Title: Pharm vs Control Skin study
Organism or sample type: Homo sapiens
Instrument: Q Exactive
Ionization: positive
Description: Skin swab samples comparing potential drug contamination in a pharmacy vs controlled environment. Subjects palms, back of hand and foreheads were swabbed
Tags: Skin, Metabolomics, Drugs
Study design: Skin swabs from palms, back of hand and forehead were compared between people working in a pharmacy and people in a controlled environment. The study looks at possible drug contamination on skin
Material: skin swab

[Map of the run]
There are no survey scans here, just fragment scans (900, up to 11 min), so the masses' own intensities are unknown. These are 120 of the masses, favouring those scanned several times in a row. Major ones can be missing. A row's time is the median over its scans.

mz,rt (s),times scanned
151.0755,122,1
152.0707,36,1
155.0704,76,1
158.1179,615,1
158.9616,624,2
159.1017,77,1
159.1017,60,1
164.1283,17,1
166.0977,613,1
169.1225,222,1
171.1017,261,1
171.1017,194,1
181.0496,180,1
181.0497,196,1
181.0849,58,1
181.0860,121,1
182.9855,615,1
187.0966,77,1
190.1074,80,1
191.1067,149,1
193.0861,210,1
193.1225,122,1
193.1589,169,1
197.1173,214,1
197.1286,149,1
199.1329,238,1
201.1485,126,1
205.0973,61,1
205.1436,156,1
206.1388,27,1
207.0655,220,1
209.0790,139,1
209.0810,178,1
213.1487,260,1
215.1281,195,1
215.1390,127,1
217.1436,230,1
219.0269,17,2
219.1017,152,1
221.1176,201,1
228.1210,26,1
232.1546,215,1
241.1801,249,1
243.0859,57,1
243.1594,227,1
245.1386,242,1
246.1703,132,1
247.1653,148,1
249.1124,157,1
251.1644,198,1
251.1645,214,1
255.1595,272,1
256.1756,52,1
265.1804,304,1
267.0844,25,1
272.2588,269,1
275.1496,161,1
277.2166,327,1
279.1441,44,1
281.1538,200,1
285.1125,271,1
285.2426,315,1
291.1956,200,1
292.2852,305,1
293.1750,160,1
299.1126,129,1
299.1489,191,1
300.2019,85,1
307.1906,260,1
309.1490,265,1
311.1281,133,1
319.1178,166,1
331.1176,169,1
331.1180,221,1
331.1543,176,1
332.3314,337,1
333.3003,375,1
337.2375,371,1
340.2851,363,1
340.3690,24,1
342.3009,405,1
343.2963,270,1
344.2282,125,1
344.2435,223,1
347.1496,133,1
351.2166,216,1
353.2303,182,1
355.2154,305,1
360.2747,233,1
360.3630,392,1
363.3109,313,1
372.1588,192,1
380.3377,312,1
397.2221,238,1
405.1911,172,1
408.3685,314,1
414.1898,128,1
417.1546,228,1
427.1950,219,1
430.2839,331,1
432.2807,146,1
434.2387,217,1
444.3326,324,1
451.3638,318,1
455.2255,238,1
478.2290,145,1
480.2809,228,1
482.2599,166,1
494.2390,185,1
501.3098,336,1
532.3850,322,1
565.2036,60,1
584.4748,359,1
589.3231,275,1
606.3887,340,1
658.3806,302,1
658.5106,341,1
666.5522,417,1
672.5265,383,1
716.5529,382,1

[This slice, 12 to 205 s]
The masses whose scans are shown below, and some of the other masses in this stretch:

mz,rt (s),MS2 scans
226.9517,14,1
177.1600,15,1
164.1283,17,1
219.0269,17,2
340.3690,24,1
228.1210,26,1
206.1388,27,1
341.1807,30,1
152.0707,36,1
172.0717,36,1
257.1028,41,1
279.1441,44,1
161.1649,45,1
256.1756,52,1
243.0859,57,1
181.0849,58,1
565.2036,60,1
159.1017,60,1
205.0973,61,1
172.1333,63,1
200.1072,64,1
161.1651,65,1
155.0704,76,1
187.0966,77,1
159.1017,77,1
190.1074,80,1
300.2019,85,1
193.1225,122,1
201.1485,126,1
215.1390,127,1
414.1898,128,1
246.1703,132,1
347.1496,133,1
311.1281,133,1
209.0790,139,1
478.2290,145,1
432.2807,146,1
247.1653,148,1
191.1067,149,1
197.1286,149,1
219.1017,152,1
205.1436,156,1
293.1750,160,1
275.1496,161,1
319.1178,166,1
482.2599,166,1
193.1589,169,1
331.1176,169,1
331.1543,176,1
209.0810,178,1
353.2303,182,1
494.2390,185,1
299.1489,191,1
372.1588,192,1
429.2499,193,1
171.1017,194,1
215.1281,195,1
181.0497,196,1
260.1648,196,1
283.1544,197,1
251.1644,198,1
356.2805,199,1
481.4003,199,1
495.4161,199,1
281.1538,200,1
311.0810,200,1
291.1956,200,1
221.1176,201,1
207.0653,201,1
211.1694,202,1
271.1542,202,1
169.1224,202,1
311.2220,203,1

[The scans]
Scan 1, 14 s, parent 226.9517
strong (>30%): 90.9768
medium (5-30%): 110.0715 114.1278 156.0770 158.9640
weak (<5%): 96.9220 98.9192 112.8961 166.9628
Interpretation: Likely salt cluster ion. (p = 0.97)

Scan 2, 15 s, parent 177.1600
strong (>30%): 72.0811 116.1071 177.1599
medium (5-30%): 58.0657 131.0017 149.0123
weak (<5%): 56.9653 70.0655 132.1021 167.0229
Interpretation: Ion C8H21N2O2+, likely [M+H]+ of C8H20N2O2; structure open. (p = 0.98).
Peak assignments: 177.1599 C8H21N2O2+ precursor | 116.1071 C6H14NO+ (C2H7NO lost) | 72.0811 C4H10N+ | 70.0655 C4H8N+ | 58.0657 C3H8N+

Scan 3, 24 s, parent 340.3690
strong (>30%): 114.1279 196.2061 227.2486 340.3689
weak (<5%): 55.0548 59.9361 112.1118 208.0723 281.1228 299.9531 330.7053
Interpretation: Ion formula C21H46N3+; adduct and structure open. (p = 0.99).
Peak assignments: 340.3689 C21H46N3+ precursor | 227.2486 C14H31N2+ | 196.2061 C13H26N+ | 114.1279 C7H16N+
Possible structures for C21H45N3 [M+H]+ (probability): CN1C(C)(C)C(C)(C)N(C)C(C)(C)C(C)(C)N(C)C(C)(C)C1(C)C 0.27 | none of these 0.73

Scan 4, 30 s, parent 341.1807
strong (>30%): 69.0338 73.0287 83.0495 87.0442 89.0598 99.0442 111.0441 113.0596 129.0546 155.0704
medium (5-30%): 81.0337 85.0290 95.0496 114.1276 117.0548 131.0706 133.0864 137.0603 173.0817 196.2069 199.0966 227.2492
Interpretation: Ion C14H29O9+, likely [M+H]+ of C14H28O9; structure open. (p = 0.92).
Peak assignments: 173.0817 C8H13O4+ | 155.0704 C8H11O3+ | 137.0603 C8H9O2+ | 133.0864 C6H13O3+ | 131.0706 C6H11O3+ | 129.0546 C6H9O3+ | 117.0548 C5H9O3+ | 113.0596 C6H9O2+ | 111.0441 C6H7O2+ | 99.0442 C5H7O2+ | 95.0496 C6H7O+ | 89.0598 C4H9O2+ | 87.0442 C4H7O2+ | 85.0290 C4H5O2+ | 83.0495 C5H7O+ | 81.0337 C5H5O+ | 73.0287 C3H5O2+ | 69.0338 C4H5O+

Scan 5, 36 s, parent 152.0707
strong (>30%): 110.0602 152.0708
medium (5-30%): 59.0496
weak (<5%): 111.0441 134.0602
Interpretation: Ion formula C8H10NO2+; adduct and structure open. (p = 1.00).
Peak assignments: 152.0708 C8H10NO2+ precursor | 110.0602 C6H8NO+ (C2H2O lost) | 59.0496 C3H7O+ (C5H3NO lost)

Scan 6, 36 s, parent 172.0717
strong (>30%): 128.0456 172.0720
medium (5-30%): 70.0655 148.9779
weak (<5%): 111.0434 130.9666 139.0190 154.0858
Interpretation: Best structure, with high confidence: Metronidazole, Cc1ncc([N+](=O)[O-])n1CCO (C6H9N3O3, [M+H]+). (p = 0.94). Likely class: Azoles.
Peak assignments: 172.0720 C6H10N3O3+ precursor | 128.0456 C4H6N3O2+ (C2H4O lost) | 70.0655 C4H8N+
Possible structures for C6H9N3O3 [M+H]+ (probability): Metronidazole, Cc1ncc([N+](=O)[O-])n1CCO 0.94 | none of these 0.06

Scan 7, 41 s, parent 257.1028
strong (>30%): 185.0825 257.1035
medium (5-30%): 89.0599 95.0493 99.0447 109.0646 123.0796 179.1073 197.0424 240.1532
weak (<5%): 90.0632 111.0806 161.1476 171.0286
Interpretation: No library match. Ranked ion formulas (unconfirmed): C13H13N4O2+ 0.17. Fragments with one fitting formula: 111.0806 C7H11O+, 109.0646 C7H9O+, 95.0493 C6H7O+, 89.0599 C4H9O2+.

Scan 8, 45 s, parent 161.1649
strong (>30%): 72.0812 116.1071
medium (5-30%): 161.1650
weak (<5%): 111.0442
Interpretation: Ion C8H21N2O+, likely [M+H]+ of C8H20N2O; structure open. (p = 0.99). Likely class: Organonitrogen compounds.
Peak assignments: 161.1650 C8H21N2O+ precursor | 116.1071 C6H14NO+ (C2H7N lost) | 72.0812 C4H10N+ (C4H11NO lost)
Possible structures for C8H20N2O [M+H]+ (probability): 2-[2-(dimethylamino)ethoxy]-N,N-dimethylethanamine, CN(C)CCOCCN(C)C 0.60 | none of these 0.40

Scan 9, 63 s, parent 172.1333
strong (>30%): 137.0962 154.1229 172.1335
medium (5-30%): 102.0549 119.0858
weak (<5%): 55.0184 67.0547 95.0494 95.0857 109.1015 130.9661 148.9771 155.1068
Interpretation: gabapentin, C9H17NO2, [M+H]+, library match (level 2). SMILES NCC1(CC(=O)O)CCCCC1.
Peak assignments: 172.1335 C9H18NO2+ precursor | 155.1068 C9H15O2+ (NH3 lost) | 154.1229 C9H16NO+ (H2O lost) | 137.0962 C9H13O+ (H2O + NH3 lost) | 119.0858 C9H11+ (2 H2O + NH3 lost) | 109.1015 C8H13+ (CH5NO2 lost) | 95.0857 C7H11+ (C2H7NO2 lost) | 67.0547 C5H7+ | 55.0184 C3H3O+

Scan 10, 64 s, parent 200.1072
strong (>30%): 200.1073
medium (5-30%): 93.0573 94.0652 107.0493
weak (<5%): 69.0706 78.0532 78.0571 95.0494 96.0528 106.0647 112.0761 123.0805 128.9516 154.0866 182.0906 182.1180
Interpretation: Ion C13H14NO+, likely [M+H]+ of C13H13NO; structure open. (p = 0.95).
Peak assignments: 200.1073 C13H14NO+ precursor | 123.0805 C8H11O+ (C5H3N lost) | 112.0761 C6H10NO+ (C7H4 lost) | 107.0493 C7H7O+ (C6H7N lost) | 106.0647 C7H8N+ (C6H6O lost) | 95.0494 C6H7O+ | 94.0652 C6H8N+ | 93.0573 C6H7N+• | 69.0706 C5H9+

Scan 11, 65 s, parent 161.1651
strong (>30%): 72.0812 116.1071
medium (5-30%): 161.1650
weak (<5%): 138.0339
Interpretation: Ion C8H21N2O+, likely [M+H]+ of C8H20N2O; structure open. (p = 0.99). Likely class: Organonitrogen compounds.
Peak assignments: 161.1650 C8H21N2O+ precursor | 116.1071 C6H14NO+ (C2H7N lost) | 72.0812 C4H10N+ (C4H11NO lost)
Possible structures for C8H20N2O [M+H]+ (probability): 2-[2-(dimethylamino)ethoxy]-N,N-dimethylethanamine, CN(C)CCOCCN(C)C 0.60 | none of these 0.40

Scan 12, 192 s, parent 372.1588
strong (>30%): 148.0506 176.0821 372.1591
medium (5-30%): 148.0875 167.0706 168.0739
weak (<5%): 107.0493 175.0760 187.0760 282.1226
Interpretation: Best structure, with high confidence: Trazodone, O=c1n(CCCN2CCN(c3cccc(Cl)c3)CC2)nc2ccccn12 (C19H22ClN5O, [M+H]+). (p = 0.95). Likely class: Diazinanes.
Peak assignments: 372.1591 C19H23ClN5O+ precursor | 176.0821 C9H10N3O+ (piece *CCCn1nc2ccccn2c1=O) | 167.0706 C4H12ClN4O+ | 148.0875 C8H10N3+ | 148.0506 C7H6N3O+ (piece *Cn1nc2ccccn2c1=O)
Possible structures for C19H22ClN5O [M+H]+ (probability): Trazodone, O=c1n(CCCN2CCN(c3cccc(Cl)c3)CC2)nc2ccccn12 0.95 | none of these 0.05

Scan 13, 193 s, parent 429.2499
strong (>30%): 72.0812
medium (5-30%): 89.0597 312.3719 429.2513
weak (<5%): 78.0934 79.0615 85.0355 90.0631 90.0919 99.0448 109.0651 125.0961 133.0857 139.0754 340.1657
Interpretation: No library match. Ranked ion formulas (unconfirmed): C23H33N4O4+ 0.65. Top candidate: [M+H]+ of C23H32N4O4. Fragments with one fitting formula: 89.0597 C4H9O2+, 72.0812 C4H10N+.

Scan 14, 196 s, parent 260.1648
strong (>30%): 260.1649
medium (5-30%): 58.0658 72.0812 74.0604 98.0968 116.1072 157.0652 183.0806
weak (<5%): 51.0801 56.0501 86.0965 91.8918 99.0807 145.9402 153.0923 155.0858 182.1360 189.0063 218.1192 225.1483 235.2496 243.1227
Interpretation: Ion C16H22NO2+, likely [M+H]+ of C16H21NO2; structure open. (p = 0.98). Likely class: Naphthalenes.
Peak assignments: 260.1649 C16H22NO2+ precursor | 183.0806 C13H11O+ | 157.0652 C11H9O+ | 155.0858 C12H11+ | 116.1072 C6H14NO+ | 99.0807 C6H11O+ | 98.0968 C6H12N+ | 86.0965 C5H12N+ | 74.0604 C3H8NO+ | 72.0812 C4H10N+ | 58.0658 C3H8N+ | 56.0501 C3H6N+

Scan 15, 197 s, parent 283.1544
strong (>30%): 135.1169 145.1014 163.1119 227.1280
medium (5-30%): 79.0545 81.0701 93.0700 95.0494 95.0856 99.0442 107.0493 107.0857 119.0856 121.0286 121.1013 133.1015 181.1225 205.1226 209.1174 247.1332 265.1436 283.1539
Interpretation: Ion formula C15H23O5+; adduct and structure open. (p = 1.00).
Peak assignments: 283.1539 C15H23O5+ precursor | 265.1436 C15H21O4+ (H2O lost) | 247.1332 C15H19O3+ (2 H2O lost) | 227.1280 C12H19O4+ (C3H4O lost) | 209.1174 C12H17O3+ (C3H6O2 lost) | 205.1226 C13H17O2+ (C2H6O3 lost) | 181.1225 C11H17O2+ | 163.1119 C11H15O+ | 145.1014 C11H13+ | 135.1169 C10H15+ | 133.1015 C10H13+ | 121.1013 C9H13+ | 121.0286 C7H5O2+ | 119.0856 C9H11+ | 107.0857 C8H11+ | 107.0493 C7H7O+ | 99.0442 C5H7O2+ | 95.0856 C7H11+ | 95.0494 C6H7O+ | 93.0700 C7H9+ | 81.0701 C6H9+ | 79.0545 C6H7+

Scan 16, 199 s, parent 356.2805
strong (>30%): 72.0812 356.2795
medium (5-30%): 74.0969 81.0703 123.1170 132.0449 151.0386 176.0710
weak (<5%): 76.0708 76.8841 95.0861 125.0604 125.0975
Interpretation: Ion C20H38NO4+, likely [M+H]+ of C20H37NO4; structure open. (p = 0.96).
Peak assignments: 356.2795 C20H38NO4+ precursor | 151.0386 C8H7O3+ | 132.0449 C8H6NO+ | 125.0604 C7H9O2+ | 123.1170 C9H15+ | 95.0861 C7H11+ | 81.0703 C6H9+ | 74.0969 C4H12N+ | 72.0812 C4H10N+
Possible structures for C20H37NO4 [M+H]+ (probability): CN1C(C)(C)CC(OC(=O)CCCCCCCCC(=O)O)CC1(C)C 0.48 | CN1CCC(OC(=O)CCCCCCCCC(=O)O)C(C)(C)C1(C)C 0.10 | CN1CC(C)(C)C(OC(=O)CCCCCCCCC(=O)O)CC1(C)C 0.04 | none of these 0.38

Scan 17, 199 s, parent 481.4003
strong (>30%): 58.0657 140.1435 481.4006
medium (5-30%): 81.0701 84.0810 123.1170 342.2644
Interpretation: [M+H]+ of Bis(2,2,6,6-tetramethyl-4-piperidyl)sebacate (C28H52N2O4); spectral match. CC1(C)CC(OC(=O)CCCCCCCCC(=O)OC2CC(C)(C)NC(C)(C)C2)CC(C)(C)N1.
Peak assignments: 481.4006 C28H53N2O4+ precursor | 342.2644 C19H36NO4+ (piece *OC(=O)CCCCCCCCC(=O)OC1CC(C)(C)NC(C)(C)C1) | 140.1435 C9H18N+ (piece *C1CC(C)(C)NC(C)(C)C1) | 123.1170 C9H15+ | 84.0810 C5H10N+ tetrahydropyridinium (piperidine type) | 81.0701 C6H9+ | 58.0657 C3H8N+

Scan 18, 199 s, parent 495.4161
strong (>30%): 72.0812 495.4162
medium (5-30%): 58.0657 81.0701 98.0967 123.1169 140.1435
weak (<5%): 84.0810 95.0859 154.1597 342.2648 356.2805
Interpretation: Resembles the [M+H]+ spectrum of Bis(2,2,6,6-tetramethyl-4-piperidyl)sebacate (CC1(C)CC(OC(=O)CCCCCCCCC(=O)OC2CC(C)(C)NC(C)(C)C2)CC(C)(C)N1, m/z 481.4000); the precursor differs by +CH2. Likely C29H54N2O4, observed as [M+H]+. Most simply one more CH2 (methylated form or homolog), position undetermined. The link is tentative.
Peak assignments: 495.4162 C29H55N2O4+ precursor | 356.2805 C20H38NO4+ | 342.2648 C19H36NO4+ | 154.1597 C10H20N+ | 140.1435 C9H18N+ | 123.1169 C9H15+ | 98.0967 C6H12N+ | 95.0859 C7H11+ | 84.0810 C5H10N+ | 81.0701 C6H9+ | 72.0812 C4H10N+ | 58.0657 C3H8N+

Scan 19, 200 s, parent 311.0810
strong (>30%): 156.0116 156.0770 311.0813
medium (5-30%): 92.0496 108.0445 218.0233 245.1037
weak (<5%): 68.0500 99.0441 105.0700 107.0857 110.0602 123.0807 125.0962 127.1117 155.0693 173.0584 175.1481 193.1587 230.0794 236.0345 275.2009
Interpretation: Sulfadimethoxine, C12H14N4O4S, [M+H]+, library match (level 2). SMILES COc1cc(NS(=O)(=O)c2ccc(N)cc2)nc(OC)n1 Could also be Sulfadoxine (COc1ncnc(NS(=O)(=O)c2ccc(N)cc2)c1OC).
Peak assignments: 311.0813 C12H15N4O4S+ precursor | 245.1037 C12H13N4O2+ (H2O2S lost) | 218.0233 C6H8N3O4S+ (C6H7N lost) | 156.0770 C6H10N3O2+ | 156.0116 C6H6NO2S+ | 110.0602 C6H8NO+ | 108.0445 C6H6NO+ | 92.0496 C6H6N+

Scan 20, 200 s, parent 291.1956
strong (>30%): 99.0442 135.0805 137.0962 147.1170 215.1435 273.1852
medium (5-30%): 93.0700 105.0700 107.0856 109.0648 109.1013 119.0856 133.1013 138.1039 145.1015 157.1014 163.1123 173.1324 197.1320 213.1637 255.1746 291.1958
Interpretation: Ion formula C18H27O3+; adduct and structure open. (p = 1.00).
Peak assignments: 291.1958 C18H27O3+ precursor | 273.1852 C18H25O2+ (H2O lost) | 255.1746 C18H23O+ (2 H2O lost) | 215.1435 C15H19O+ (C3H8O2 lost) | 213.1637 C16H21+ (C2H6O3 lost) | 197.1320 C15H17+ | 173.1324 C13H17+ | 163.1123 C11H15O+ | 157.1014 C12H13+ | 147.1170 C11H15+ | 145.1015 C11H13+ | 137.0962 C9H13O+ | 135.0805 C9H11O+ | 133.1013 C10H13+ | 119.0856 C9H11+ | 109.1013 C8H13+ | 109.0648 C7H9O+ | 107.0856 C8H11+ | 105.0700 C8H9+ | 99.0442 C5H7O2+ | 93.0700 C7H9+

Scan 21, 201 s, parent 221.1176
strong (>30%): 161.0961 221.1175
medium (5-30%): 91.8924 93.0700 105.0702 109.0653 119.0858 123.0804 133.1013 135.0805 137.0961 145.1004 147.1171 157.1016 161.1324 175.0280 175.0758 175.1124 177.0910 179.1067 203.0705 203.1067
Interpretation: Ion formula C13H17O3+; adduct and structure open. (p = 0.98).
Peak assignments: 221.1175 C13H17O3+ precursor | 203.1067 C13H15O2+ (H2O lost) | 179.1067 C11H15O2+ (C2H2O lost) | 177.0910 C11H13O2+ (C2H4O lost) | 175.1124 C12H15O+ (CH2O2 lost) | 175.0758 C11H11O2+ (C2H6O lost) | 161.0961 C11H13O+ (C2H4O2 lost) | 157.1016 C12H13+ (CH2O2 + H2O lost) | 147.1171 C11H15+ (C2H2O3 lost) | 137.0961 C9H13O+ (C4H4O2 lost) | 135.0805 C9H11O+ (C4H6O2 lost) | 133.1013 C10H13+ (C3H4O3 lost) | 123.0804 C8H11O+ (C5H6O2 lost) | 119.0858 C9H11+ | 109.0653 C7H9O+ | 105.0702 C8H9+ | 93.0700 C7H9+

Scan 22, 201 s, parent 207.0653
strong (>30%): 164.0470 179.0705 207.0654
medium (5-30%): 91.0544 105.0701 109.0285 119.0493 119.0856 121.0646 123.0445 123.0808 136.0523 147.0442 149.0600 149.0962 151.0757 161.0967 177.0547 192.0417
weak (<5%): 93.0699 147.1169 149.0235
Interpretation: Ion formula C11H11O4+; adduct and structure open. (p = 1.00).
Peak assignments: 207.0654 C11H11O4+ precursor | 192.0417 C10H8O4+• | 179.0705 C10H11O3+ (CO lost) | 177.0547 C10H9O3+ (CH2O lost) | 164.0470 C9H8O3+• | 151.0757 C9H11O2+ (C2O2 lost) | 149.0600 C9H9O2+ (C2H2O2 lost) | 149.0235 C8H5O3+ (C3H6O lost) | 147.0442 C9H7O2+ (C2H4O2 lost) | 136.0523 C8H8O2+• | 123.0808 C8H11O+ (C3O3 lost) | 123.0445 C7H7O2+ (C4H4O2 lost) | 121.0646 C8H9O+ (C3H2O3 lost) | 119.0856 C9H11+ (C2O4 lost) | 119.0493 C8H7O+ (C3H4O3 lost) | 109.0285 C6H5O2+ (C5H6O2 lost) | 105.0701 C8H9+ | 93.0699 C7H9+ | 91.0544 C7H7+

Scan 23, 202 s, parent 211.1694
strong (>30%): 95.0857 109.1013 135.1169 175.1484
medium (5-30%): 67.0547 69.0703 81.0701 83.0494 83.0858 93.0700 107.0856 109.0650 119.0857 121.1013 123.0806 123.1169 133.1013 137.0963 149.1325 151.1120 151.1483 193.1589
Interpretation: Ion formula C13H23O2+; adduct and structure open. (p = 1.00).
Peak assignments: 193.1589 C13H21O+ (H2O lost) | 175.1484 C13H19+ (2 H2O lost) | 151.1483 C11H19+ (C2H4O2 lost) | 151.1120 C10H15O+ (C3H8O lost) | 149.1325 C11H17+ (C2H6O2 lost) | 137.0963 C9H13O+ (C4H10O lost) | 135.1169 C10H15+ (C3H8O2 lost) | 133.1013 C10H13+ | 123.1169 C9H15+ (C4H8O2 lost) | 123.0806 C8H11O+ (C5H12O lost) | 121.1013 C9H13+ (C4H10O2 lost) | 109.1013 C8H13+ | 109.0650 C7H9O+ | 107.0856 C8H11+ | 95.0857 C7H11+ | 93.0700 C7H9+ | 83.0858 C6H11+ | 83.0494 C5H7O+ | 81.0701 C6H9+ | 69.0703 C5H9+ | 67.0547 C5H7+

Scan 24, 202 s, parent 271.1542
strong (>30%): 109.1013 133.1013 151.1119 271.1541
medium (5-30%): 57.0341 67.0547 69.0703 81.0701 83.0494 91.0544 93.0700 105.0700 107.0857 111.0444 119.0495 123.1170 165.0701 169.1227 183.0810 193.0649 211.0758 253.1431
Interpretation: Ion formula C14H23O5+; adduct and structure open. (p = 0.99).
Peak assignments: 271.1541 C14H23O5+ precursor | 253.1431 C14H21O4+ (H2O lost) | 183.0810 C13H11O+ | 169.1227 C10H17O2+ | 151.1119 C10H15O+ | 133.1013 C10H13+ | 123.1170 C9H15+ | 119.0495 C8H7O+ | 111.0444 C6H7O2+ | 109.1013 C8H13+ | 107.0857 C8H11+ | 105.0700 C8H9+ | 93.0700 C7H9+ | 91.0544 C7H7+ | 83.0494 C5H7O+ | 81.0701 C6H9+ | 69.0703 C5H9+ | 67.0547 C5H7+ | 57.0341 C3H5O+

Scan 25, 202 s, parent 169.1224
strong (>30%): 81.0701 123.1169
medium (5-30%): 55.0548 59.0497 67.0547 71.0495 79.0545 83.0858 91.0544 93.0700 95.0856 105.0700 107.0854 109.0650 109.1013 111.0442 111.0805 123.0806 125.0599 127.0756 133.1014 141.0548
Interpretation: Ion formula C10H17O2+; adduct and structure open. (p = 1.00).
Peak assignments: 133.1014 C10H13+ (2 H2O lost) | 127.0756 C7H11O2+ (C3H6 lost) | 125.0599 C7H9O2+ (C3H8 lost) | 123.1169 C9H15+ (CH2O2 lost) | 123.0806 C8H11O+ (C2H6O lost) | 111.0805 C7H11O+ (C3H6O lost) | 111.0442 C6H7O2+ (C4H10 lost) | 109.1013 C8H13+ (C2H4O2 lost) | 109.0650 C7H9O+ (C3H8O lost) | 107.0854 C8H11+ (C2H6O2 lost) | 105.0700 C8H9+ | 95.0856 C7H11+ (C3H6O2 lost) | 93.0700 C7H9+ (C3H8O2 lost) | 91.0544 C7H7+ | 83.0858 C6H11+ (C4H6O2 lost) | 81.0701 C6H9+ (C4H8O2 lost) | 79.0545 C6H7+ (C4H10O2 lost) | 71.0495 C4H7O+ (C6H10O lost) | 67.0547 C5H7+ | 59.0497 C3H7O+ | 55.0548 C4H7+

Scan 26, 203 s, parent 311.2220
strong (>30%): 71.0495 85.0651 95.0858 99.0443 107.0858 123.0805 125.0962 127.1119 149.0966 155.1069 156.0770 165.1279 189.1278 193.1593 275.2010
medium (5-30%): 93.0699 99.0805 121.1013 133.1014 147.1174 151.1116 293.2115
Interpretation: Ion formula C18H31O4+; adduct and structure open. (p = 1.00).
Peak assignments: 293.2115 C18H29O3+ (H2O lost) | 275.2010 C18H27O2+ (2 H2O lost) | 193.1593 C13H21O+ | 165.1279 C11H17O+ | 155.1069 C9H15O2+ | 151.1116 C10H15O+ | 149.0966 C10H13O+ | 147.1174 C11H15+ | 133.1014 C10H13+ | 127.1119 C8H15O+ | 125.0962 C8H13O+ | 123.0805 C8H11O+ | 121.1013 C9H13+ | 107.0858 C8H11+ | 99.0805 C6H11O+ | 99.0443 C5H7O2+ | 95.0858 C7H11+ | 93.0699 C7H9+ | 85.0651 C5H9O+ | 71.0495 C4H7O+

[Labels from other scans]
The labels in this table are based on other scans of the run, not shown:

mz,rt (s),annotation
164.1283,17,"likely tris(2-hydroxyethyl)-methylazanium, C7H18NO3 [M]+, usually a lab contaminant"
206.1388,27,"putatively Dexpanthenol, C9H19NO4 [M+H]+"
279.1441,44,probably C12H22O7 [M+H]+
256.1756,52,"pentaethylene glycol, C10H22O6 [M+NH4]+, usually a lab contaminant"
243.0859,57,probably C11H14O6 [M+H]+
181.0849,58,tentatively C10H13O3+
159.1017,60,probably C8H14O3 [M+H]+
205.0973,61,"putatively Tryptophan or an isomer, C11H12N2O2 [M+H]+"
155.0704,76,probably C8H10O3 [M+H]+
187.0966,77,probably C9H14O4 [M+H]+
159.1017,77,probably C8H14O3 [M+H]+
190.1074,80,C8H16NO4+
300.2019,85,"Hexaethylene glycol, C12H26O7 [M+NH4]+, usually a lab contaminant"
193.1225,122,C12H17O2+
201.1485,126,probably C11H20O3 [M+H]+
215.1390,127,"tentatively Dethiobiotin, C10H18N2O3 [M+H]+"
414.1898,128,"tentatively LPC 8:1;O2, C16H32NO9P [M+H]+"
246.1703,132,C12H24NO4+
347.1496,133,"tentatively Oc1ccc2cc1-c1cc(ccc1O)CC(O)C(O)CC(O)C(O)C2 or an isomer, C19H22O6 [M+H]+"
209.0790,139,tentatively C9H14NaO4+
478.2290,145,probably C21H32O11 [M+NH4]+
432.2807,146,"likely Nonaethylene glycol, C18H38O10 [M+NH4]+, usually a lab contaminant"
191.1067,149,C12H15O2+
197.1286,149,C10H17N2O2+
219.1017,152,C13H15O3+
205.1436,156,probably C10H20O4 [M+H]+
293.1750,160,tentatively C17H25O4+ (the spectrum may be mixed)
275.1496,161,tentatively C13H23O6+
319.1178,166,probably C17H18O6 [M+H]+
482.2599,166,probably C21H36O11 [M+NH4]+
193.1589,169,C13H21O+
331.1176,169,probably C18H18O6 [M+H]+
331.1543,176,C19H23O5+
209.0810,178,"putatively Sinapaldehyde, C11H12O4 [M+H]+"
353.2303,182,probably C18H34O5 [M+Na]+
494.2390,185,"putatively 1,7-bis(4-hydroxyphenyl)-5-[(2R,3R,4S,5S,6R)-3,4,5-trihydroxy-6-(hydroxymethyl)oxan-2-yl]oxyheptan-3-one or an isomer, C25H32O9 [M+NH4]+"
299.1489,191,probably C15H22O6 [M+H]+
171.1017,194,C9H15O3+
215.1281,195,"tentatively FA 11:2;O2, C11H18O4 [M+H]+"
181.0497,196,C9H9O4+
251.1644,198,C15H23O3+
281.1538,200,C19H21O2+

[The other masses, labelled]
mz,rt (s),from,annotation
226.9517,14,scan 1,probably a salt cluster ion
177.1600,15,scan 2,probably C8H20N2O2 [M+H]+
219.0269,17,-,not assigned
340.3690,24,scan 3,C21H46N3+
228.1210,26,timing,probably [M+Na]+ of the molecule that gives 206.1388 (putatively Dexpanthenol)
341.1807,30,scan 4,probably C14H28O9 [M+H]+
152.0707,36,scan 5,C8H10NO2+
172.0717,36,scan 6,"Metronidazole, C6H9N3O3 [M+H]+"
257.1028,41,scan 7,not assigned
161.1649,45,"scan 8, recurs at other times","probably C8H20N2O [M+H]+ (perhaps background, or a peak's tail)"
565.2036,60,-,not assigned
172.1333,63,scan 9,"putatively gabapentin, C9H17NO2 [M+H]+"
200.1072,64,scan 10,probably C13H13NO [M+H]+
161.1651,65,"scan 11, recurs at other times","probably C8H20N2O [M+H]+ (perhaps background, or a peak's tail)"
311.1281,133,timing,probably [M+H-2H2O]+ of the molecule that gives 347.1496 (tentatively Oc1ccc2cc1-c1cc(ccc1O)CC(O)C(O)CC(O)C(O)C2 or an isomer)
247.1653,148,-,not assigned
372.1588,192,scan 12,"Trazodone, C19H22ClN5O [M+H]+"
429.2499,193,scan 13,not assigned
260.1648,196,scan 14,probably C16H21NO2 [M+H]+
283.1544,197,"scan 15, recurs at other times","C15H23O5+ (perhaps background, or a peak's tail)"
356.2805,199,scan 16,probably C20H37NO4 [M+H]+
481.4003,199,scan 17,"putatively Bis(2,2,6,6-tetramethyl-4-piperidyl)sebacate, C28H52N2O4 [M+H]+, usually a lab contaminant"
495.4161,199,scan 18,probably C29H54N2O4 [M+H]+
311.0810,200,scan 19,"putatively Sulfadimethoxine or an isomer, C12H14N4O4S [M+H]+, often an added standard"
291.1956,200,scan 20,C18H27O3+
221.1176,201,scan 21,C13H17O3+
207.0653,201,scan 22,C11H11O4+
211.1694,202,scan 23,C13H23O2+
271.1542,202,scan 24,C14H23O5+
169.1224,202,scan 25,C10H17O2+
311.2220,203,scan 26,C18H31O4+

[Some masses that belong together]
- At 27 s, 2 masses probably come from one molecule, putatively Dexpanthenol (C9H19NO4): 206.1388 [M+H]+ and 228.1210 [M+Na]+.
- At 133 s, 2 masses probably come from one molecule, tentatively Oc1ccc2cc1-c1cc(ccc1O)CC(O)C(O)CC(O)C(O)C2 or an isomer (C19H22O6): 347.1496 [M+H]+ and 311.1281 [M+H-2H2O]+.